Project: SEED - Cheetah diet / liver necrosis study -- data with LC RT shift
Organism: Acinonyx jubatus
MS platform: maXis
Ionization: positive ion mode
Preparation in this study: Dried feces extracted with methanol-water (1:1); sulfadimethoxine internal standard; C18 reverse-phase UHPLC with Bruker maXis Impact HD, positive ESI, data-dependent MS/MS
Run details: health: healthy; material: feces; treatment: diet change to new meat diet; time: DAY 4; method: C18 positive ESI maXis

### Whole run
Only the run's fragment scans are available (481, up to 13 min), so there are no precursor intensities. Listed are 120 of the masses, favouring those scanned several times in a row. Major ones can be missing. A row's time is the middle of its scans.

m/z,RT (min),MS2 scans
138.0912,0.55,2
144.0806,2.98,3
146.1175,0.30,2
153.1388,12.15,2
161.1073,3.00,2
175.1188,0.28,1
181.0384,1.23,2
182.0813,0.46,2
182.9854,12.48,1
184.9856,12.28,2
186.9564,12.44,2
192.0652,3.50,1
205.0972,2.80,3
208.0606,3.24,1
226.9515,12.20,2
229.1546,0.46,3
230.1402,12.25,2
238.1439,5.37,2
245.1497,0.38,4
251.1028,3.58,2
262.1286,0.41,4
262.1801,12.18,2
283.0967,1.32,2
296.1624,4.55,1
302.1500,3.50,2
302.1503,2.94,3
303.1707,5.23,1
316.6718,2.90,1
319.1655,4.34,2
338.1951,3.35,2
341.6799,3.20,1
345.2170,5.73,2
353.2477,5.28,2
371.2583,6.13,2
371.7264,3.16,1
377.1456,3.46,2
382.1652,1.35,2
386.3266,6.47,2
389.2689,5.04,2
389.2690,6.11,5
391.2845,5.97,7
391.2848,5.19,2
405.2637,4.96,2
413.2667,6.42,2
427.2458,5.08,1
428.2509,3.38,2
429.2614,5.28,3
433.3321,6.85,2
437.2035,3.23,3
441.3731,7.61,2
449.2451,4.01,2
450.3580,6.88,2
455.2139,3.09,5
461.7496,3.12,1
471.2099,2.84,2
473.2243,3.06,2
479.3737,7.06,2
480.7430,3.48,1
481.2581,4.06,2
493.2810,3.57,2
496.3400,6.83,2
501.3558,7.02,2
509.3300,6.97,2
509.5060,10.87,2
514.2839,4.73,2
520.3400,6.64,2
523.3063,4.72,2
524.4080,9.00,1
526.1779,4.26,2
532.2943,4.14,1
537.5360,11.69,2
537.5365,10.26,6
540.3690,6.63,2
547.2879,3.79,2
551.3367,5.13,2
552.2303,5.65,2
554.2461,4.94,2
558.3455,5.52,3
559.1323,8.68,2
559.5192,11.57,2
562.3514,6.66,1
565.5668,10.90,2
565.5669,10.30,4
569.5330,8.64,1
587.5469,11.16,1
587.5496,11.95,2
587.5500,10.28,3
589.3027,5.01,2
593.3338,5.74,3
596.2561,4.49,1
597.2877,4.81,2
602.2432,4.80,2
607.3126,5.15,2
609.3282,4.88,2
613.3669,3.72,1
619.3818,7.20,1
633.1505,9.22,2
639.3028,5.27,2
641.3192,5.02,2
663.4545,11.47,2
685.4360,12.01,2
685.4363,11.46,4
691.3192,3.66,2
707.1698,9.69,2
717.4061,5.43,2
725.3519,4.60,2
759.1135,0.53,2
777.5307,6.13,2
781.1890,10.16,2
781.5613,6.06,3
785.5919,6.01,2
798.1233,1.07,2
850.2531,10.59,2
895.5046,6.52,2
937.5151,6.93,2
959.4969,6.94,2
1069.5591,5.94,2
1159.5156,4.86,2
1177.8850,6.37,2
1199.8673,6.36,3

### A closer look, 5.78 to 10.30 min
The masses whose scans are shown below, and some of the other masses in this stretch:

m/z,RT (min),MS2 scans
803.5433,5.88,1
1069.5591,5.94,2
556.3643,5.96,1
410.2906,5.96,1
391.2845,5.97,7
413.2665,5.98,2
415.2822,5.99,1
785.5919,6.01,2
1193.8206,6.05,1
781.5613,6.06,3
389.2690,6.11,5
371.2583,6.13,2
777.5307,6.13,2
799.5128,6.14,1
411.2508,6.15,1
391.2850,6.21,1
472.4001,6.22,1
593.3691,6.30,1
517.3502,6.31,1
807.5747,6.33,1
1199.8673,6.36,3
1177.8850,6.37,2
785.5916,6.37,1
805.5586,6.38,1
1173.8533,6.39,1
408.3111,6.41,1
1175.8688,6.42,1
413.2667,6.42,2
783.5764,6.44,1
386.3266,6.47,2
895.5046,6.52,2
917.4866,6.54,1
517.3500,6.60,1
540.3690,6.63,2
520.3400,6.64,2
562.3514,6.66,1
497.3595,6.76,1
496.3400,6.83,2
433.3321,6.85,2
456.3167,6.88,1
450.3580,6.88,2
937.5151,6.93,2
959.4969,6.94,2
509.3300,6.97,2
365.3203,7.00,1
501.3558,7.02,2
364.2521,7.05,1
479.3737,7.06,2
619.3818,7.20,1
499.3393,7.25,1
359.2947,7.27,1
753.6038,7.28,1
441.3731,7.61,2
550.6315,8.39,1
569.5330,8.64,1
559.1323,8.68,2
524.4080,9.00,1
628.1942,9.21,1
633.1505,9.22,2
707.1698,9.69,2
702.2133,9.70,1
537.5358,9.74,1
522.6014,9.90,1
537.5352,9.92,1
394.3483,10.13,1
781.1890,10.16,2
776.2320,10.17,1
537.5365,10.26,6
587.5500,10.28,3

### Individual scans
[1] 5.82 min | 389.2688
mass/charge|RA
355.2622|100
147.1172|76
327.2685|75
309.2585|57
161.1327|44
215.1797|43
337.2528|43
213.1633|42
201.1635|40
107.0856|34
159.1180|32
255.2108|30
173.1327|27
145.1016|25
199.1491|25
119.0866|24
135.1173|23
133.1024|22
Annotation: Ion formula C24H37O4+; adduct and structure open.
Peak assignments:
- 107.0856: C8H11+
- 135.1173: C10H15+
- 145.1016: C11H13+
- 147.1172: C11H15+
- 161.1327: C12H17+
- 173.1327: C13H17+
- 199.1491: C15H19+
- 201.1635: C15H21+
- 213.1633: C16H21+
- 215.1797: C16H23+
- 255.2108: C19H27+
- 309.2585: C23H33+ (loss of CH4O4)
- 327.2685: C23H35O+ (loss of CH2O3)
Structure candidates, most likely first:
- 3,12-Diketocholanic acid, CC(CCC(=O)O)C1CCC2C3CCC4CC(=O)CCC4(C)C3CC(=O)C12C as [M+H]+ (0.06)
- 3-alpha-7-beta-12-keto, CC(CCC(=O)O)C1CCC2C3C(O)CC4CC(O)CCC4(C)C3CC(=O)C12C as [M+H-H2O]+ (0.05)
- other (0.89)

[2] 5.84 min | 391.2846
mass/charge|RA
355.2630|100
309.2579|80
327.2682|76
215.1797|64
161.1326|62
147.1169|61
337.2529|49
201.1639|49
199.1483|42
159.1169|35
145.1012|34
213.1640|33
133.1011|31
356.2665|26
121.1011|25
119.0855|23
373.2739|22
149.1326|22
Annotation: 12-Ketolithocholic acid, C24H38O4, [M+H]+, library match (level 2). SMILES CC(CCC(=O)O)C1CCC2C3CCC4CC(O)CCC4(C)C3CC(=O)C12C Stereochemistry is not determined.
Peak assignments:
- 119.0855: C9H11+
- 121.1011: C9H13+
- 133.1011: C10H13+
- 145.1012: C11H13+
- 147.1169: C11H15+
- 149.1326: C11H17+
- 159.1169: C12H15+
- 161.1326: C12H17+
- 199.1483: C15H19+
- 201.1639: C15H21+
- 213.1640: C16H21+
- 215.1797: C16H23+
- 309.2579: C23H33+
- 327.2682: C23H35O+ (loss of CH2O2 + H2O)
- 337.2529: C24H33O+ (loss of 3 H2O)
- 355.2630: C24H35O2+ (loss of 2 H2O)
- 373.2739: C24H37O3+ (loss of H2O)

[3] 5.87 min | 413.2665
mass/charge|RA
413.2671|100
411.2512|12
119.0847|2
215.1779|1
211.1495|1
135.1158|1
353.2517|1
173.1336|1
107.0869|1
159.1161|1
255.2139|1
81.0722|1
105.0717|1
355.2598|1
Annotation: Appears at about the same time as scan 2, and the two masses fit one molecule, C24H38O4, as [M+H]+ there and [M+Na]+ here. The ion is then C24H38NaO4+.

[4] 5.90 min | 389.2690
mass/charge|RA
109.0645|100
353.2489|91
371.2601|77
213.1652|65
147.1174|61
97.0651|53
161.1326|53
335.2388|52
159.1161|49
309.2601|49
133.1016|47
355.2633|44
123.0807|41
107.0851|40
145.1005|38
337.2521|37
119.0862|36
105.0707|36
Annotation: Likely formula C24H36O4 ([M+H]+, ion C24H37O4+). Class: Steroids and steroid derivatives.
Peak assignments:
- 97.0651: C6H9O+
- 105.0707: C8H9+
- 107.0851: C8H11+
- 109.0645: C7H9O+
- 119.0862: C9H11+
- 123.0807: C8H11O+
- 133.1016: C10H13+
- 145.1005: C11H13+
- 147.1174: C11H15+
- 159.1161: C12H15+
- 161.1326: C12H17+
- 353.2489: C24H33O2+ (loss of 2 H2O)
Structure candidates for C24H36O4 [M+H]+, most likely first:
- 12beta-Hydroxy-3-oxochol-4-en-24-oic Acid, CC(CCC(=O)O)C1CCC2C3CCC4=CC(=O)CCC4(C)C3CC(O)C12C (0.23)
- 7alpha-hydroxy-3-oxochol-4-en-24-oate, CC(CCC(=O)O)C1CCC2C3C(O)CC4=CC(=O)CCC4(C)C3CCC12C (0.11)
- 6beta-Hydroxy-3-oxochol-4-en-24-oic Acid, CC(CCC(=O)O)C1CCC2C3CC(O)C4=CC(=O)CCC4(C)C3CCC12C (0.06)
- CC(CCC(=O)O)C1CCC2C3CCC4=CC(=O)CCC4(C)C3(O)CCC12C (0.04)
- 3beta-Hydroxy-19-oxochol-5-en-24-oic Acid, CC(CCC(=O)O)C1CCC2C3CC=C4CC(O)CCC4(C=O)C3CCC12C (0.03)
- other (0.53)

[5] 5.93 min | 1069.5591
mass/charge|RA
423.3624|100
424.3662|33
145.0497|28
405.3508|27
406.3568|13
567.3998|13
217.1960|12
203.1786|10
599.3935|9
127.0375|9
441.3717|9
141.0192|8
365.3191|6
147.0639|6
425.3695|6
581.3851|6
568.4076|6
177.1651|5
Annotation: Likely Soyasaponin bg, CC1=C(O)C(=O)CC(OC2CC(C)(C)CC3C4=CCC5C6(C)CCC(OC7OC(C(=O)O)C(O)C(O)C7OC7OC(CO)C(O)C(O)C7OC7OC(C)C(O)C(O)C7O)C(C)(CO)C6CCC5(C)C4(C)CCC23C)O1 or a close isomer (C54H84O21, [M+H]+).
Peak assignments:
- 141.0192: C6H5O4+
- 145.0497: C6H9O4+
- 203.1786: C15H23+
- 217.1960: C16H25+
- 365.3191: C27H41+
- 405.3508: C30H45+
- 423.3624: C30H47O+
- 441.3717: C30H49O2+
- 599.3935: C36H55O7+

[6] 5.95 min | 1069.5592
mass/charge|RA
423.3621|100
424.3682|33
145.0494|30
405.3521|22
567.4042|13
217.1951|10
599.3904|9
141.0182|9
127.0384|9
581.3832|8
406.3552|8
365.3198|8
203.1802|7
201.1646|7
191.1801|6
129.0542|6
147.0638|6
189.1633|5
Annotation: Likely Soyasaponin bg, CC1=C(O)C(=O)CC(OC2CC(C)(C)CC3C4=CCC5C6(C)CCC(OC7OC(C(=O)O)C(O)C(O)C7OC7OC(CO)C(O)C(O)C7OC7OC(C)C(O)C(O)C7O)C(C)(CO)C6CCC5(C)C4(C)CCC23C)O1 or a close isomer (C54H84O21, [M+H]+).
Peak assignments:
- 127.0384: C6H7O3+
- 129.0542: C6H9O3+
- 141.0182: C6H5O4+
- 145.0494: C6H9O4+
- 189.1633: C14H21+
- 191.1801: C14H23+
- 201.1646: C15H21+
- 203.1802: C15H23+
- 217.1951: C16H25+
- 365.3198: C27H41+
- 405.3521: C30H45+
- 423.3621: C30H47O+

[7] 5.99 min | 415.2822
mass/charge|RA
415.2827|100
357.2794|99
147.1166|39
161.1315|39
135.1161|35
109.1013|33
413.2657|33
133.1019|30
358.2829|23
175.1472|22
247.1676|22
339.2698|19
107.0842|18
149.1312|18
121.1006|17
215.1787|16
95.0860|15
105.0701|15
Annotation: ChenoDeoxyCholic acid, CC(CCC(=O)O)C1CCC2C3C(O)CC4CC(O)CCC4(C)C3CCC12C or a close isomer (C24H40O4, [M+Na]+).
Peak assignments:
- 95.0860: C7H11+
- 105.0701: C8H9+
- 109.1013: C8H13+
- 121.1006: C9H13+
- 133.1019: C10H13+
- 135.1161: C10H15+
- 147.1166: C11H15+
- 175.1472: C13H19+
- 215.1787: C16H23+
- 247.1676: C14H24NaO2+
- 357.2794: C24H37O2+
- 415.2827: C24H40NaO4+ (precursor)

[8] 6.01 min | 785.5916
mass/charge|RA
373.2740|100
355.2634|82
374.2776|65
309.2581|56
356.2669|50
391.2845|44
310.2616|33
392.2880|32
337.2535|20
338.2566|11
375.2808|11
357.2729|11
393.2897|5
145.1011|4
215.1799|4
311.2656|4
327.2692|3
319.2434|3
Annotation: Comes out with scan 7, and the two masses fit one molecule, C24H40O4, as [M+Na]+ there and [2M+H]+ here. That would make the ion C48H81O8+.
Peak assignments:
- 145.1011: C11H13+
- 215.1799: C16H23+
- 309.2581: C23H33+
- 337.2535: C24H33O+
- 355.2634: C24H35O2+
- 373.2740: C24H37O3+
- 391.2845: C24H39O4+

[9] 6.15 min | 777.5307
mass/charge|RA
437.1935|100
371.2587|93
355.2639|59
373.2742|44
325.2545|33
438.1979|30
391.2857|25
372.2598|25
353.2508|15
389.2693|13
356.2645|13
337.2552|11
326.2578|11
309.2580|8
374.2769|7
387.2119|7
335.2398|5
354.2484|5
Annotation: Ion formula C48H73O8+; adduct and structure open. A better scan would help confirm this.

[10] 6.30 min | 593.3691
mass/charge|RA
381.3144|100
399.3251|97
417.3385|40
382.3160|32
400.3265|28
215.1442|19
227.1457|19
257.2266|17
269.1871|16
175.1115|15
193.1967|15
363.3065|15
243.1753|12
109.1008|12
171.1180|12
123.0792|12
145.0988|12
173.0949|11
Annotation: Best ion formula, uncertain: C33H53O9+. This ion alone may not settle the call.
Peak assignments:
- 109.1008: C8H13+
- 175.1115: C12H15O+
- 243.1753: C17H23O+
- 257.2266: C19H29+
- 381.3144: C27H41O+
- 399.3251: C27H43O2+

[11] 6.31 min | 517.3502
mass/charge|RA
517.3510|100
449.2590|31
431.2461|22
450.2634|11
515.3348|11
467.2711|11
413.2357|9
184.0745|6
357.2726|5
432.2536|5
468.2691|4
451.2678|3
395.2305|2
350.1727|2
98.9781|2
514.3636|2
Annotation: Best ion formula, uncertain: C29H50NaO6+.

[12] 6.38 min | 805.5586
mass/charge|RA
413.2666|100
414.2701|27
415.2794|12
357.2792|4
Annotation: Tentatively CC(CCC(=O)O)C1CCC2C3C(O)CC4CC(OC(=O)CCC(C)C5CCC6C7C(O)CC8CC(O)CCC8(C)C7CC(O)C56C)CCC4(C)C3CCC12C or a related isomer (C48H78O8, [M+Na]+). This ion alone may not settle the call.
Peak assignments:
- 413.2666: C24H38NaO4+

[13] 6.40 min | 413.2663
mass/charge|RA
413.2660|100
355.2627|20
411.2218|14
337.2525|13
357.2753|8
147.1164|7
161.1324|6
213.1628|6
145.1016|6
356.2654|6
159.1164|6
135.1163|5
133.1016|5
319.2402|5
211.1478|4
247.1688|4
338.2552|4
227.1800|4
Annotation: Likely formula C24H38O4 ([M+Na]+, ion C24H38NaO4+). Class: Steroids and steroid derivatives.
Peak assignments:
- 133.1016: C10H13+
- 135.1163: C10H15+
- 145.1016: C11H13+
- 147.1164: C11H15+
- 159.1164: C12H15+
- 161.1324: C12H17+
- 211.1478: C16H19+
- 227.1800: C17H23+
- 247.1688: C16H23O2+
- 337.2525: C24H33O+
- 355.2627: C24H35O2+
- 357.2753: C22H38NaO2+ (loss of C2O2)
- 413.2660: C24H38NaO4+ (precursor)

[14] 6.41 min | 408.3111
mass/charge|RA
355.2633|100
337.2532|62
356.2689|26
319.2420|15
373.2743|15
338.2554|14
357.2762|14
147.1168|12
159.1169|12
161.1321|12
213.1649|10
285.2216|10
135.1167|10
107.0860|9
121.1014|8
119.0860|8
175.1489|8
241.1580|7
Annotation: Elutes with scan 13, and the two masses fit one molecule, C24H38O4, as [M+Na]+ there and [M+NH4]+ here. Tentatively 7alpha-hydroxy-3-oxo-5beta-cholan-24-oate, CC(CCC(=O)O)C1CCC2C3C(O)CC4CC(=O)CCC4(C)C3CCC12C or a related isomer (C24H38O4, [M+NH4]+). Class: Steroids and steroid derivatives.
Peak assignments:
- 107.0860: C8H11+
- 119.0860: C9H11+
- 121.1014: C9H13+
- 135.1167: C10H15+
- 147.1168: C11H15+
- 159.1169: C12H15+
- 161.1321: C12H17+
- 175.1489: C13H19+
- 319.2420: C24H31+
- 337.2532: C24H33O+
- 355.2633: C24H35O2+ (loss of 2 H2O + NH3)
- 373.2743: C24H37O3+ (loss of H2O + NH3)
Structure candidates for C24H38O4 [M+NH4]+, most likely first:
- 7alpha-hydroxy-3-oxo-5beta-cholan-24-oate, CC(CCC(=O)O)C1CCC2C3C(O)CC4CC(=O)CCC4(C)C3CCC12C (0.41)
- 12alpha-hydroxy-3-oxo-5beta-cholan-24-oate, CC(CCC(=O)O)C1CCC2C3CCC4CC(=O)CCC4(C)C3CC(O)C12C (0.24)
- 3beta-Hydroxy-11-oxo-5beta-cholan-24-oic Acid, CC(CCC(=O)O)C1CCC2C3CCC4CC(O)CCC4(C)C3C(=O)CC12C (0.06)
- CC(CCC(=O)O)C1CCC2C3CC(=O)C4CC(O)CCC4(C)C3CCC12C (0.05)
- other (0.24)

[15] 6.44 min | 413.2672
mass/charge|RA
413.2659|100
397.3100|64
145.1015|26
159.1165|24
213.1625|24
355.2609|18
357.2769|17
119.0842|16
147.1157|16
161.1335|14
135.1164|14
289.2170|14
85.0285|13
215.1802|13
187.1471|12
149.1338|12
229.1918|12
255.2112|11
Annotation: Appears at about the same time as scan 14, and the two masses fit one molecule, C24H38O4, as [M+NH4]+ there and [M+Na]+ here. The ion is then C24H38NaO4+.
Peak assignments:
- 85.0285: C4H5O2+
- 135.1164: C10H15+
- 145.1015: C11H13+
- 159.1165: C12H15+
- 161.1335: C12H17+
- 215.1802: C16H23+
- 255.2112: C19H27+
- 289.2170: C19H29O2+
- 355.2609: C22H36NaO2+ (loss of C2H2O2)
- 357.2769: C22H38NaO2+ (loss of C2O2)
- 413.2659: C24H38NaO4+ (precursor)
Structure candidates for C24H38O4 [M+Na]+, most likely first:
- Apocholic acid, CC(CCC(=O)O)C1CCC2=C3CCC4CC(O)CCC4(C)C3CC(O)C21C (0.29)
- 7alpha,12alpha-Dihydroxy-5beta-chol-2-en-24-oic Acid, CC(CCC(=O)O)C1CCC2C3C(O)CC4CC=CCC4(C)C3CC(O)C12C (0.05)
- other (0.66)

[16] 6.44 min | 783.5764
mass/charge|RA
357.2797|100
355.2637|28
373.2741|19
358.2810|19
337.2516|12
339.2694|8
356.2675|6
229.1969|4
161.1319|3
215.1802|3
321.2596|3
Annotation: Comes out with scan 12, and together they fit one molecule, C48H78O8, as [M+Na]+ there and [M+H]+ here. Tentatively CC(CCC(=O)O)C1CCC2C3C(O)CC4CC(OC(=O)CCC(C)C5CCC6C7C(O)CC8CC(O)CCC8(C)C7CC(O)C56C)CCC4(C)C3CCC12C or a related isomer (C48H78O8, [M+H]+).
Peak assignments:
- 337.2516: C24H33O+
- 339.2694: C24H35O+
- 355.2637: C24H35O2+
- 357.2797: C24H37O2+
- 373.2741: C24H37O3+
Structure candidates for C48H78O8 [M+H]+, most likely first:
- CC(CCC(=O)O)C1CCC2C3C(O)CC4CC(OC(=O)CCC(C)C5CCC6C7C(O)CC8CC(O)CCC8(C)C7CC(O)C56C)CCC4(C)C3CCC12C (0.38)
- CC(CCC(=O)OC1CCC2(C)C(C1)CC(O)C1C2CC(O)C2(C)C(C(C)CCC(=O)O)CCC12)C1CCC2C3CCC4CC(O)CCC4(C)C3CC(O)C12C (0.10)
- CC(CCC(=O)OC1CCC2(C)C(C1)CC(O)C1C2CC(O)C2(C)C(C(C)CCC(=O)O)CCC12)C1CCC2C3C(O)CC4CC(O)CCC4(C)C3CCC12C (0.07)
- other (0.45)

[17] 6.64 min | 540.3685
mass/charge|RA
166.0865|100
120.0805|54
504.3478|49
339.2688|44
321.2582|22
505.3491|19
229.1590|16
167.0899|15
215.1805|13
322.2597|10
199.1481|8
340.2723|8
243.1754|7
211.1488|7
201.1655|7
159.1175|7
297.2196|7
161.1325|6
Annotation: Putatively Phe-DCA (C33H49NO5, [M+H]+): CC(CCC(=O)NC(Cc1ccccc1)C(=O)O)C1CCC2C3CCC4CC(O)CCC4(C)C3CC(O)C12C The isomer Phenylalanine conjugated chenodeoxycholic acid (CC(CCC(=O)NC(Cc1ccccc1)C(=O)O)C1CCC2C3C(O)CC4CC(O)CCC4(C)C3CCC12C) fits about as well.
Peak assignments:
- 120.0805: C8H10N+
- 159.1175: C12H15+
- 161.1325: C12H17+
- 166.0865: C9H12NO2+
- 199.1481: C15H19+
- 211.1488: C16H19+
- 229.1590: C16H21O+
- 243.1754: C17H23O+
- 321.2582: C24H33+
- 339.2688: C24H35O+
- 504.3478: C33H46NO3+ (loss of 2 H2O)

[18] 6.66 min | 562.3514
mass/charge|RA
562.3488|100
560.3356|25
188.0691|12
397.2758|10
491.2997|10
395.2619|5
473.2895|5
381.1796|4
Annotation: Appears at about the same time as scan 17, and the two masses fit one molecule, C33H49NO5, as [M+H]+ there and [M+Na]+ here. So this ion is probably C33H49NNaO5+.

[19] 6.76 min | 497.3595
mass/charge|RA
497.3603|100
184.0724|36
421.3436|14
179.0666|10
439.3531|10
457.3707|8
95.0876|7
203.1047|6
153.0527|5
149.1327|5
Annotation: By mass alone: 149.1327 C11H17+. Formula candidates: C30H50NaO4+, score 0.17.

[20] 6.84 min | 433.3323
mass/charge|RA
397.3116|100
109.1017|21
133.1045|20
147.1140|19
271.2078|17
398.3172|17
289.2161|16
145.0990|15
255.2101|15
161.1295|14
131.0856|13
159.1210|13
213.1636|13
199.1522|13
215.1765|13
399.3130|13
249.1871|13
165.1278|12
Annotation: Ion formula C27H45O4+; adduct and structure open.

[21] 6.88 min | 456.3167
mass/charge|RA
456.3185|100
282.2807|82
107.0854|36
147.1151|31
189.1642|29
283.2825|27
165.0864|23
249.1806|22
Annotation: Best ion formula, uncertain: C27H44NaO4+. What was isolated is the M+1 isotope of that ion.

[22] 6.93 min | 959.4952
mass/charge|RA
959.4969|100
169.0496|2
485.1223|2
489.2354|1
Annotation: Likely formula C49H76O17 ([M+Na]+, ion C49H76NaO17+). This ion alone may not settle the call.
Peak assignments:
- 169.0496: C8H9O4+
- 959.4969: C49H76NaO17+ (precursor)

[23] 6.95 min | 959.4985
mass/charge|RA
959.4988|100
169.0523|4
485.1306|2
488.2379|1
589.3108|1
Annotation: Ion formula C49H76NaO17+; adduct and structure open. This ion alone may not settle the call.

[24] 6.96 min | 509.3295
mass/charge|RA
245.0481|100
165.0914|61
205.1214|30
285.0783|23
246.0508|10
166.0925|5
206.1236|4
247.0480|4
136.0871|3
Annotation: Likely formula C29H48O5S ([M+H]+, ion C29H49O5S+).
Peak assignments:
- 165.0914: C10H13O2+
- 245.0481: C10H13O5S+
- 285.0783: C13H17O5S+
Structure candidates for C29H48O5S [M+H]+, most likely first:
- Cc1c(C)c2c(c(C)c1OS(=O)(=O)O)CCC(C)(C=CCC(C)CCCC(C)CCCC(C)C)O2 (in silico) (0.10)
- other (0.90)

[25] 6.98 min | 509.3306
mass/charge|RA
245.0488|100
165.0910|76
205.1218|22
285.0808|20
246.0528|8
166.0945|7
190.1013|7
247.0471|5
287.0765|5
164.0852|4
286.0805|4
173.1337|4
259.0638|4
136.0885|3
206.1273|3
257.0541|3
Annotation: Likely formula C29H48O5S ([M+H]+, ion C29H49O5S+).
Peak assignments:
- 165.0910: C10H13O2+
- 205.1218: C13H17O2+
- 245.0488: C10H13O5S+
Structure candidates for C29H48O5S [M+H]+, most likely first:
- Cc1c(C)c2c(c(C)c1OS(=O)(=O)O)CCC(C)(C=CCC(C)CCCC(C)CCCC(C)C)O2 (in silico) (0.10)
- other (0.90)

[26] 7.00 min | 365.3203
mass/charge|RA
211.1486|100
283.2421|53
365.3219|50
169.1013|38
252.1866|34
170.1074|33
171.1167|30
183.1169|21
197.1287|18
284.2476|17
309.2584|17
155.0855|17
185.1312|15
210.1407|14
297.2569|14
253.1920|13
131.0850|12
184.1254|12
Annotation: Best ion formula, uncertain: C27H41+.
Peak assignments:
- 131.0850: C10H11+
- 155.0855: C12H11+
- 169.1013: C13H13+
- 171.1167: C13H15+
- 183.1169: C14H15+
- 184.1254: C14H16+•
- 210.1407: C16H18+•
- 211.1486: C16H19+
- 252.1866: C19H24+•
- 283.2421: C21H31+ (loss of C6H10)
- 297.2569: C22H33+ (loss of C5H8)
- 309.2584: C23H33+ (loss of C4H8)
- 365.3219: C27H41+ (precursor)
Structure candidates, most likely first:
- Cc1cc2c(c3c1C(C(C)CCCC(C)C)CC3)CCC1CC(O)CCC21C as [M+H-H2O]+ (0.09)
- Cc1c2c(cc3c1CCC1(C)C3CCC1C(C)CCCC(C)C)C=CCC2 as [M+H]+ (0.05)
- other (0.86)

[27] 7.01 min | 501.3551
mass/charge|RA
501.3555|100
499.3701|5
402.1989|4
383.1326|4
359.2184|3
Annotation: Best ion formula, uncertain: C29H50NaO5+. A better scan would help confirm this.

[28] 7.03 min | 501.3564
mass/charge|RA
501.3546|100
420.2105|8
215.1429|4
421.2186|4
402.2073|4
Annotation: Best ion formula, uncertain: C29H50NaO5+. A better scan would help confirm this.

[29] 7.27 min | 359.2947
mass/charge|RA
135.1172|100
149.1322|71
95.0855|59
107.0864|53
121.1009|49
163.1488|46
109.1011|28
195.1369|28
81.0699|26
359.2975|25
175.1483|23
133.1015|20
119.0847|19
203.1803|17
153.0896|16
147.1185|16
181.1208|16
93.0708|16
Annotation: [M+H-H2O]+ of C24H40O3; best candidate, uncertain: Lithocholic acid, CC(CCC(=O)O)C1CCC2C3CCC4CC(O)CCC4(C)C3CCC12C. Class: Steroids and steroid derivatives.
Peak assignments:
- 81.0699: C6H9+
- 93.0708: C7H9+
- 95.0855: C7H11+
- 107.0864: C8H11+
- 109.1011: C8H13+
- 119.0847: C9H11+
- 121.1009: C9H13+
- 133.1015: C10H13+
- 135.1172: C10H15+
- 149.1322: C11H17+
- 163.1488: C12H19+
- 175.1483: C13H19+
- 203.1803: C15H23+
- 359.2975: C24H39O2+ (precursor)
Structure candidates for C24H40O3 [M+H-H2O]+, most likely first:
- Lithocholic acid, CC(CCC(=O)O)C1CCC2C3CCC4CC(O)CCC4(C)C3CCC12C (0.60)
- CC(CCC(=O)O)C1CCC2C3CCC4CCCC(O)C4(C)C3CCC12C (0.04)
- 7alpha-Hydroxy-5beta-cholan-24-oic Acid, CC(CCC(=O)O)C1CCC2C3C(O)CC4CCCCC4(C)C3CCC12C (0.03)
- other (0.33)

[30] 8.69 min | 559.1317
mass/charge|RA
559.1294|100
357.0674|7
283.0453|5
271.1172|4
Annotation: Reads as siloxane background ion. A better scan would help confirm this.

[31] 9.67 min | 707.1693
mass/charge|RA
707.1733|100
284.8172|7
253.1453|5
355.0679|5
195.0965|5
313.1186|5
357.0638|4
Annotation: Reads as siloxane background ion. A better scan would help confirm this.

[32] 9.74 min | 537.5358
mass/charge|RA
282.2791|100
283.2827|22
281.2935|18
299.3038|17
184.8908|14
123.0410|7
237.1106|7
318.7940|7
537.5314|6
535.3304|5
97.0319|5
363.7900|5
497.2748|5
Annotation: Tentatively N-[2-(hexadecanoylamino)ethyl]hexadecanamide, CCCCCCCCCCCCCCCC(=O)NCCNC(=O)CCCCCCCCCCCCCCC or a related isomer (C34H68N2O2, [M+H]+). Class: Fatty Acyls. A better scan would help confirm this.
Peak assignments:
- 282.2791: C18H36NO+
- 537.5314: C34H69N2O2+ (precursor)

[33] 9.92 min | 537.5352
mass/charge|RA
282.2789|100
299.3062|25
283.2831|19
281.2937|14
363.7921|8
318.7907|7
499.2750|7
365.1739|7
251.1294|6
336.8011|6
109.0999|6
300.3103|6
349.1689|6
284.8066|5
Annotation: Tentatively N-[2-(hexadecanoylamino)ethyl]hexadecanamide, CCCCCCCCCCCCCCCC(=O)NCCNC(=O)CCCCCCCCCCCCCCC or a related isomer (C34H68N2O2, [M+H]+). Class: Fatty Acyls.
Peak assignments:
- 282.2789: C18H36NO+
- 299.3062: C18H39N2O+

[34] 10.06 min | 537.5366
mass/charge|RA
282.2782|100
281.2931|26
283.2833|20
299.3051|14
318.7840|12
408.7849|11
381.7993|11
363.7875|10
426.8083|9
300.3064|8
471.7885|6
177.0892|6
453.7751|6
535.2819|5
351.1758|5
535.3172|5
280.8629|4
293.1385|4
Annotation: Tentatively N-[2-(hexadecanoylamino)ethyl]hexadecanamide, CCCCCCCCCCCCCCCC(=O)NCCNC(=O)CCCCCCCCCCCCCCC or a related isomer (C34H68N2O2, [M+H]+). Class: Fatty Acyls.
Peak assignments:
- 282.2782: C18H36NO+
- 299.3051: C18H39N2O+

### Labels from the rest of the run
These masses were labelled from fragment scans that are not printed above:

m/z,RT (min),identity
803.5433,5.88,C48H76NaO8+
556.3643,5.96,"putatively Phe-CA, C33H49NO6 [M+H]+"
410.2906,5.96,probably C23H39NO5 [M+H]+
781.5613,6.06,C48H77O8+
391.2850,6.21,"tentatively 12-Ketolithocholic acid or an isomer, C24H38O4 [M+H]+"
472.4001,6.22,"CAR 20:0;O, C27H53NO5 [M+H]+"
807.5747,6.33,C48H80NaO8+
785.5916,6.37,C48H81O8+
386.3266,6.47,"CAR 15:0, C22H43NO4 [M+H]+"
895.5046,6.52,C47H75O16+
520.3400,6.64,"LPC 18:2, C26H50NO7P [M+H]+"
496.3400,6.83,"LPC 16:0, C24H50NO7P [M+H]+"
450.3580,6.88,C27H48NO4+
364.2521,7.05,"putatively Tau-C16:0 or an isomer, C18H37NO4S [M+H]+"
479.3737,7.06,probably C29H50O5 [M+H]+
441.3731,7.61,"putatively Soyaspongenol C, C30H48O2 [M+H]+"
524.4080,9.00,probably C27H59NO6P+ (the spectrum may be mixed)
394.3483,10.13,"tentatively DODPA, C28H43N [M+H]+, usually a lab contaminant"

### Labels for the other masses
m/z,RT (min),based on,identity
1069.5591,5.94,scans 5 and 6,"likely Soyasaponin bg or an isomer, C54H84O21 [M+H]+"
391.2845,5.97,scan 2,"putatively 12-Ketolithocholic acid, C24H38O4 [M+H]+"
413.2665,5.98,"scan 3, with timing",probably [M+Na]+ of the molecule that gives 391.2845 (putatively 12-Ketolithocholic acid)
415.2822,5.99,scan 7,"ChenoDeoxyCholic acid or an isomer, C24H40O4 [M+Na]+"
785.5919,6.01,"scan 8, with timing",probably [2M+H]+ of the molecule that gives 415.2822 (ChenoDeoxyCholic acid or an isomer)
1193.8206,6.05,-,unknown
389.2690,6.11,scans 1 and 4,probably C24H36O4 [M+H]+
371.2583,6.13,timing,probably [M+H-H2O]+ of the molecule that gives 389.2690 (C24H36O4)
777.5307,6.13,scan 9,probably C48H73O8+
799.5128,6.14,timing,probably [2M+Na]+ of the molecule that gives 389.2690 (C24H36O4)
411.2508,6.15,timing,probably [M+Na]+ of the molecule that gives 389.2690 (C24H36O4)
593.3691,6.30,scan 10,tentatively C33H53O9+
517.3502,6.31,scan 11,tentatively C29H50NaO6+
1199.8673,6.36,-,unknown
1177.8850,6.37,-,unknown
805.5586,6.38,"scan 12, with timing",probably [M+Na]+ of the molecule that gives 783.5764 (C48H78O8)
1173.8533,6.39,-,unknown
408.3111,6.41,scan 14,"tentatively 7alpha-hydroxy-3-oxo-5beta-cholan-24-oate or an isomer, C24H38O4 [M+NH4]+"
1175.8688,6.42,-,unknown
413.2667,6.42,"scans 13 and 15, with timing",probably [M+Na]+ of the molecule that gives 408.3111 (tentatively 7alpha-hydroxy-3-oxo-5beta-cholan-24-oate or an isomer)
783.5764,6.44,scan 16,"tentatively CC(CCC(=O)O)C1CCC2C3C(O)CC4CC(OC(=O)CCC(C)C5CCC6C7C(O)CC8CC(O)CCC8(C)C7CC(O)C56C)CCC4(C)C3CCC12C or an isomer, C48H78O8 [M+H]+"
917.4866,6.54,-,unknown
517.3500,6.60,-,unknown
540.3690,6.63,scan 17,"putatively Phe-DCA or an isomer, C33H49NO5 [M+H]+"
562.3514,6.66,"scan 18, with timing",probably [M+Na]+ of the molecule that gives 540.3690 (putatively Phe-DCA or an isomer)
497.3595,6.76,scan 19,unknown
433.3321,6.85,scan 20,probably C27H45O4+
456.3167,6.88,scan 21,perhaps an isotope peak of C27H44NaO4+
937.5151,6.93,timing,probably [M+H]+ of the molecule that gives 959.4969 (C49H76O17)
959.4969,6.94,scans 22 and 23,probably C49H76O17 [M+Na]+
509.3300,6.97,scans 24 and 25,probably C29H48O5S [M+H]+
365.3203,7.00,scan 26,tentatively C27H41+
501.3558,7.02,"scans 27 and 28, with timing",probably [M+Na]+ of the molecule that gives 479.3737 (C29H50O5)
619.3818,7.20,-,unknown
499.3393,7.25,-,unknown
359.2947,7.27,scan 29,"tentatively Lithocholic acid, C24H40O3 [M+H-H2O]+"
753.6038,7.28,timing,probably [2M+H]+ of the molecule that gives 359.2947 (tentatively Lithocholic acid)
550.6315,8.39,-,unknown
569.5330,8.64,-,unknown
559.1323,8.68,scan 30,probably a siloxane background ion
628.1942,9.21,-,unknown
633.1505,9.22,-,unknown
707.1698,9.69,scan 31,probably a siloxane background ion
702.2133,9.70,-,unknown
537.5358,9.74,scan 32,"tentatively N-[2-(hexadecanoylamino)ethyl]hexadecanamide or an isomer, C34H68N2O2 [M+H]+, usually a lab contaminant"
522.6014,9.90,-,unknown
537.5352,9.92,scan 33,"tentatively N-[2-(hexadecanoylamino)ethyl]hexadecanamide or an isomer, C34H68N2O2 [M+H]+, usually a lab contaminant"
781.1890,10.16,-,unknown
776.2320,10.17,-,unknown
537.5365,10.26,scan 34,"tentatively N-[2-(hexadecanoylamino)ethyl]hexadecanamide or an isomer, C34H68N2O2 [M+H]+, usually a lab contaminant"
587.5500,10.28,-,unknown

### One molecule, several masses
- At 5.97 min, 2 masses probably come from one molecule, putatively 12-Ketolithocholic acid (C24H38O4): 391.2845 [M+H]+ and 413.2665 [M+Na]+.
- At 5.99 min, 2 masses probably come from one molecule, ChenoDeoxyCholic acid or an isomer (C24H40O4): 415.2822 [M+Na]+ and 785.5919 [2M+H]+.
- At 6.11 min, 4 masses probably come from one molecule, C24H36O4: 389.2690 [M+H]+, 411.2508 [M+Na]+, 371.2583 [M+H-H2O]+ and 799.5128 [2M+Na]+.
- At 6.41 min, 2 masses probably come from one molecule, tentatively 7alpha-hydroxy-3-oxo-5beta-cholan-24-oate or an isomer (C24H38O4): 408.3111 [M+NH4]+ and 413.2667 [M+Na]+.
- At 6.44 min, 2 masses probably come from one molecule, tentatively CC(CCC(=O)O)C1CCC2C3C(O)CC4CC(OC(=O)CCC(C)C5CCC6C7C(O)CC8CC(O)CCC8(C)C7CC(O)C56C)CCC4(C)C3CCC12C or an isomer (C48H78O8): 783.5764 [M+H]+ and 805.5586 [M+Na]+.
- At 6.63 min, 2 masses probably come from one molecule, putatively Phe-DCA or an isomer (C33H49NO5): 540.3690 [M+H]+ and 562.3514 [M+Na]+.
- At 6.94 min, 2 masses probably come from one molecule, C49H76O17: 959.4969 [M+Na]+ and 937.5151 [M+H]+.
- At 7.06 min, 2 masses probably come from one molecule, C29H50O5: 479.3737 [M+H]+ and 501.3558 [M+Na]+.
- At 7.27 min, 2 masses probably come from one molecule, tentatively Lithocholic acid (C24H40O3): 359.2947 [M+H-H2O]+ and 753.6038 [2M+H]+.